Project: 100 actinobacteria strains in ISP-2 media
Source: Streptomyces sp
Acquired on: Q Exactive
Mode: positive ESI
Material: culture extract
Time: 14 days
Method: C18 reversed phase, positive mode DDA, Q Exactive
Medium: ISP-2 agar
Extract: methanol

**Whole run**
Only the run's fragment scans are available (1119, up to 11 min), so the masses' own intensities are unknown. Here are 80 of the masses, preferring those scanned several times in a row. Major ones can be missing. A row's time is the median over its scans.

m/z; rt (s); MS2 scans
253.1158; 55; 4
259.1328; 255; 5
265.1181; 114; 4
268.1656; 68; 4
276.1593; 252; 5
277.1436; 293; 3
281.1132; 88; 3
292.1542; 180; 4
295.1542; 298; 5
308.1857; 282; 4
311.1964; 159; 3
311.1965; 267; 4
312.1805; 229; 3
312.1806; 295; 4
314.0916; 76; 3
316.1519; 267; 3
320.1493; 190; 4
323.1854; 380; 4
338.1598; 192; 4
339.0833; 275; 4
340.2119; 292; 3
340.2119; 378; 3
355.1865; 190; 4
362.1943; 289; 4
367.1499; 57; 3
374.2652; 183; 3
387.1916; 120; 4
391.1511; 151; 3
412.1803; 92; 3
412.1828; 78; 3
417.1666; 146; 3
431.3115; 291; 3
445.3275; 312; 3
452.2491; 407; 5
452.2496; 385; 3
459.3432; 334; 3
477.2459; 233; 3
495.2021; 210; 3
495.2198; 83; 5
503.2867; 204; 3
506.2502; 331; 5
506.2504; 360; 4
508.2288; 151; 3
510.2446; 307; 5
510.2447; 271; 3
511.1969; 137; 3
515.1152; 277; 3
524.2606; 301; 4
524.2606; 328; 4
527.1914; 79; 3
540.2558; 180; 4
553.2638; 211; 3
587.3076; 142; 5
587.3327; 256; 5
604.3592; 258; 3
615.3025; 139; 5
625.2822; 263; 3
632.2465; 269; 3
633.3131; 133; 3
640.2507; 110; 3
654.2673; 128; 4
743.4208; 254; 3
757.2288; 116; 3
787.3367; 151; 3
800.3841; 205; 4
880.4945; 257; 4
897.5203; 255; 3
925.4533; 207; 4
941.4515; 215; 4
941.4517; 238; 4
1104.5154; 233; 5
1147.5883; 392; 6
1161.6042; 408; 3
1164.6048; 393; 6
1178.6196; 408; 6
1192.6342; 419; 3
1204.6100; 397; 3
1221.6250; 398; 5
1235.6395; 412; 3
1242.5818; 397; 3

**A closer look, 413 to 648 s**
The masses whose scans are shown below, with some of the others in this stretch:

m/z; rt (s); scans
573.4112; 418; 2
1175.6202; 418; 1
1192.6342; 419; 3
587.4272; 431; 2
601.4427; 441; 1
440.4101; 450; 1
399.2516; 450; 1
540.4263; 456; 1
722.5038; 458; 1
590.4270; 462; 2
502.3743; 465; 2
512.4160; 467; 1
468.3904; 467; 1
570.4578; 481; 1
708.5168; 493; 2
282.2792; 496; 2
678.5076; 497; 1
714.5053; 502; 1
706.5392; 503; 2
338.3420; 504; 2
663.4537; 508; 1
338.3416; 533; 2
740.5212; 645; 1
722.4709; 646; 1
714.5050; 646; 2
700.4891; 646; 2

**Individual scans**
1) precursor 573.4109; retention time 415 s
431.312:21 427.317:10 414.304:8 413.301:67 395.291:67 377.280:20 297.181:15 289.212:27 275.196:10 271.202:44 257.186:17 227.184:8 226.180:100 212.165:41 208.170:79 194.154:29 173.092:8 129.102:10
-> [M+H]+ of C30H56N2O8; a weak lead is Dudomycin A, CC(C)CCC(O)CC(=O)NCCCCC(NC(=O)CC(CCC(C)C)OC(=O)CC(O)CCC(C)C)C(=O)O or something close to it.
Peak assignments:
- 129.102 C6H13N2O+
- 173.092 C7H13N2O3+
- 194.154 C12H20NO+
- 208.170 C13H22NO+
- 212.165 C12H22NO2+
- 226.180 C13H24NO2+
- 257.186 C13H25N2O3+
- 271.202 C14H27N2O3+
- 275.196 C13H27N2O4+
- 289.212 C14H29N2O4+
- 297.181 C15H25N2O4+
- 395.291 C22H39N2O4+
- 413.301 C22H41N2O5+
- 427.317 C23H43N2O5+
- 431.312 C22H43N2O6+
Ranked candidates for C30H56N2O8 [M+H]+:
- Dudomycin A, CC(C)CCC(O)CC(=O)NCCCCC(NC(=O)CC(CCC(C)C)OC(=O)CC(O)CCC(C)C)C(=O)O: 0.16
- not listed: 0.84

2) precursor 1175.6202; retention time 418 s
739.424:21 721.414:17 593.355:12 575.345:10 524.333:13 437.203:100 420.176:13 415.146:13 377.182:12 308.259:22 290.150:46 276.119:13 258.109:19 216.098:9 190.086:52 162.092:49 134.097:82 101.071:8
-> By mass alone: 134.097 C9H12N+, 101.071 C4H9N2O+. Formula: undetermined. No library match.

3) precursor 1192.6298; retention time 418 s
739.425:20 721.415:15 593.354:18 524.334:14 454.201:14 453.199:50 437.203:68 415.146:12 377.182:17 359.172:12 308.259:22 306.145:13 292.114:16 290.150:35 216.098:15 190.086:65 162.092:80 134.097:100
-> By mass alone: 134.097 C9H12N+. Formula: undetermined. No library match.

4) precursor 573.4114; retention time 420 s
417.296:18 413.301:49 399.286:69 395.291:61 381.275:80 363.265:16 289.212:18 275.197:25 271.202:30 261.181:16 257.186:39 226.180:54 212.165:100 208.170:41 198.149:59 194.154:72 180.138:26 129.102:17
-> Likely formula C30H56N2O8 ([M+H]+, ion C30H57N2O8+). Class: Carboxylic acids and derivatives.
Peak assignments:
- 129.102 C6H13N2O+
- 180.138 C11H18NO+
- 194.154 C12H20NO+
- 198.149 C11H20NO2+
- 208.170 C13H22NO+
- 212.165 C12H22NO2+
- 226.180 C13H24NO2+
- 257.186 C13H25N2O3+
- 261.181 C12H25N2O4+
- 271.202 C14H27N2O3+
- 275.197 C13H27N2O4+
- 289.212 C14H29N2O4+
- 381.275 C21H37N2O4+
- 395.291 C22H39N2O4+
- 399.286 C21H39N2O5+
- 413.301 C22H41N2O5+
- 417.296 C21H41N2O6+
Ranked candidates for C30H56N2O8 [M+H]+:
- Dudomycin A, CC(C)CCC(O)CC(=O)NCCCCC(NC(=O)CC(CCC(C)C)OC(=O)CC(O)CCC(C)C)C(=O)O: 0.16
- not listed: 0.84

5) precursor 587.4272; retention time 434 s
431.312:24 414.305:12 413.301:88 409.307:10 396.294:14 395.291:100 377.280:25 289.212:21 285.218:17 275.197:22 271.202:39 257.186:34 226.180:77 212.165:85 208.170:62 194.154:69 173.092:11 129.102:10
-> Likely formula C31H58N2O8 ([M+H]+, ion C31H59N2O8+). Class: Carboxylic acids and derivatives.
Peak assignments:
- 129.102 C6H13N2O+
- 173.092 C7H13N2O3+
- 194.154 C12H20NO+
- 208.170 C13H22NO+
- 212.165 C12H22NO2+
- 226.180 C13H24NO2+
- 257.186 C13H25N2O3+
- 271.202 C14H27N2O3+
- 275.197 C13H27N2O4+
- 285.218 C15H29N2O3+
- 289.212 C14H29N2O4+
- 395.291 C22H39N2O4+
- 409.307 C23H41N2O4+
- 413.301 C22H41N2O5+
- 431.312 C22H43N2O6+

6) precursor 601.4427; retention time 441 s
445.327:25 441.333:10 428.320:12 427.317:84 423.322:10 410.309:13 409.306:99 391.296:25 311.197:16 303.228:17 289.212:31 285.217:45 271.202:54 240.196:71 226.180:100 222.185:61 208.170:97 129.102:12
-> Tentative composition C32H61N2O8+.
Peak assignments:
- 129.102 C6H13N2O+
- 208.170 C13H22NO+
- 222.185 C14H24NO+
- 226.180 C13H24NO2+
- 240.196 C14H26NO2+
- 271.202 C14H27N2O3+
- 285.217 C15H29N2O3+
- 289.212 C14H29N2O4+
- 303.228 C15H31N2O4+
- 311.197 C16H27N2O4+
- 409.306 C23H41N2O4+
- 423.322 C24H43N2O4+
- 427.317 C23H43N2O5+
- 441.333 C24H45N2O5+
- 445.327 C23H45N2O6+

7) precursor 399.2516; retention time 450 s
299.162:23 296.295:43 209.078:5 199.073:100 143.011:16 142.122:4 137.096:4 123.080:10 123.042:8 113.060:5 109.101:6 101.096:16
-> [M+H]+ of C18H39O7P, probably Tri(butoxyethyl)phosphate, CCCCOCCOP(=O)(OCCOCCCC)OCCOCCCC. Class: Organic phosphoric acids and derivatives.
Peak assignments:
- 101.096 C6H13O+ (*CCOCCCC)
- 109.101 C8H13+
- 113.060 C6H9O2+
- 123.080 C8H11O+
- 137.096 C9H13O+
- 143.011 C2H8O5P+
- 199.073 C6H16O5P+
- 299.162 C12H28O6P+ (*OP(=O)(OCCOCCCC)OCCOCCCC)
Ranked candidates for C18H39O7P [M+H]+:
- Tri(butoxyethyl)phosphate, CCCCOCCOP(=O)(OCCOCCCC)OCCOCCCC: 0.89
- not listed: 0.11

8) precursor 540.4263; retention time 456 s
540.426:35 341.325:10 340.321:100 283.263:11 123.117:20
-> Likely formula C31H57NO6 ([M+H]+, ion C31H58NO6+).
Peak assignments:
- 123.117 C9H15+
- 283.263 C18H35O2+
- 340.321 C21H42NO2+
- 540.426 C31H58NO6+ (precursor)
Ranked candidates for C31H57NO6 [M+H]+:
- CCCCCCCCCCCCCCCC(=O)OCCN1C(C)(C)CC(OC(=O)CCC(=O)O)CC1(C)C (in silico): 0.23
- not listed: 0.77

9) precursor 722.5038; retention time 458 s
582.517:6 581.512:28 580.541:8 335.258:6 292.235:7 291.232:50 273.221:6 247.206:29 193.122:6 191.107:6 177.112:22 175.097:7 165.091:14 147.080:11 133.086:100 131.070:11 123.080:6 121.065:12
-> [M+NH4]+ of C37H68O12; a weak lead is CCCCCCCCCc1ccc(OCCOCCOCCOCCOCCOCCOCCOCCOCCOCCOCCO)cc1 or something close to it. Class: Phenol ethers.
Peak assignments:
- 121.065 C8H9O+
- 123.080 C8H11O+
- 131.070 C6H11O3+
- 133.086 C6H13O3+
- 147.080 C10H11O+
- 165.091 C10H13O2+
- 175.097 C8H15O4+
- 177.112 C8H17O4+
- 191.107 C12H15O2+
- 193.122 C12H17O2+
- 247.206 C17H27O+
- 273.221 C19H29O+
- 291.232 C19H31O2+
- 335.258 C21H35O3+
- 581.512 C36H69O5+
Ranked candidates for C37H68O12 [M+NH4]+:
- CCCCCCCCCc1ccc(OCCOCCOCCOCCOCCOCCOCCOCCOCCOCCOCCO)cc1: 0.39
- CCCCCCC(C)(C)c1ccc(OCCOCCOCCOCCOCCOCCOCCOCCOCCOCCOCCO)cc1: 0.05
- CCC(C)CCC(CC)c1ccc(OCCOCCOCCOCCOCCOCCOCCOCCOCCOCCOCCO)cc1: 0.05
- CCCCCC(C)(CC)c1ccc(OCCOCCOCCOCCOCCOCCOCCOCCOCCOCCOCCO)cc1: 0.04
- not listed: 0.47

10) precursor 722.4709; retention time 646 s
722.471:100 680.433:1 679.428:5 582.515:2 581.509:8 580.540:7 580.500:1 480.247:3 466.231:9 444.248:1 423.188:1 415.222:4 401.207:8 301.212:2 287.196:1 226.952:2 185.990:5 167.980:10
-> Formula: undetermined. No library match.

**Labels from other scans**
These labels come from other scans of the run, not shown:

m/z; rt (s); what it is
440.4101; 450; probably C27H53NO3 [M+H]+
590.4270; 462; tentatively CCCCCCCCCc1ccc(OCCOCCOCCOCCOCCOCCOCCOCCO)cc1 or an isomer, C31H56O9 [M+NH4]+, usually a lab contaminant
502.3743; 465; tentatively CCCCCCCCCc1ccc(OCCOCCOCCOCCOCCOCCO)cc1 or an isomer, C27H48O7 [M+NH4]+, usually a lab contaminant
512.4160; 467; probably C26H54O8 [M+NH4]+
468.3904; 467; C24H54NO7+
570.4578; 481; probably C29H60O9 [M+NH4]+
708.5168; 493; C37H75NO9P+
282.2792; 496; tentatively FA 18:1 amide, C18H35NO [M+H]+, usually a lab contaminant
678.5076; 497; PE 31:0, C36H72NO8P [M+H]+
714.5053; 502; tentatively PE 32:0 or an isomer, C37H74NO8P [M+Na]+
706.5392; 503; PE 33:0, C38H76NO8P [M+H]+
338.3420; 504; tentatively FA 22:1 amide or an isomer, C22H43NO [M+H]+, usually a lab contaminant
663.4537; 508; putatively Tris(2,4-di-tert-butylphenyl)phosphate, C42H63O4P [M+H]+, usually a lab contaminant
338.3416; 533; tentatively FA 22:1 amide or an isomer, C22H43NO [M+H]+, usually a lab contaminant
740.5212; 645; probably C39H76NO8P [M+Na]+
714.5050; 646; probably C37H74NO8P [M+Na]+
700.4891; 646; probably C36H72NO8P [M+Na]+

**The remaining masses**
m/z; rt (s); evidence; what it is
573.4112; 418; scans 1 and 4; tentatively Dudomycin A or an isomer, C30H56N2O8 [M+H]+
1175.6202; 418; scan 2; unknown
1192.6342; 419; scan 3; unknown
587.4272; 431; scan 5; probably C31H58N2O8 [M+H]+
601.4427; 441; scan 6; tentatively C32H61N2O8+
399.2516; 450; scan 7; likely Tri(butoxyethyl)phosphate, C18H39O7P [M+H]+, usually a lab contaminant
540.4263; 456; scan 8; probably C31H57NO6 [M+H]+
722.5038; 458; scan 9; tentatively CCCCCCCCCc1ccc(OCCOCCOCCOCCOCCOCCOCCOCCOCCOCCOCCO)cc1 or an isomer, C37H68O12 [M+NH4]+, usually a lab contaminant
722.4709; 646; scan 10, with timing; probably [M+2Na-H]+ of the molecule that gives 700.4891 (C36H72NO8P)

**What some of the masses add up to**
- At 646 s, 2 masses probably come from one molecule, C36H72NO8P: 700.4891 [M+Na]+ and 722.4709 [M+2Na-H]+.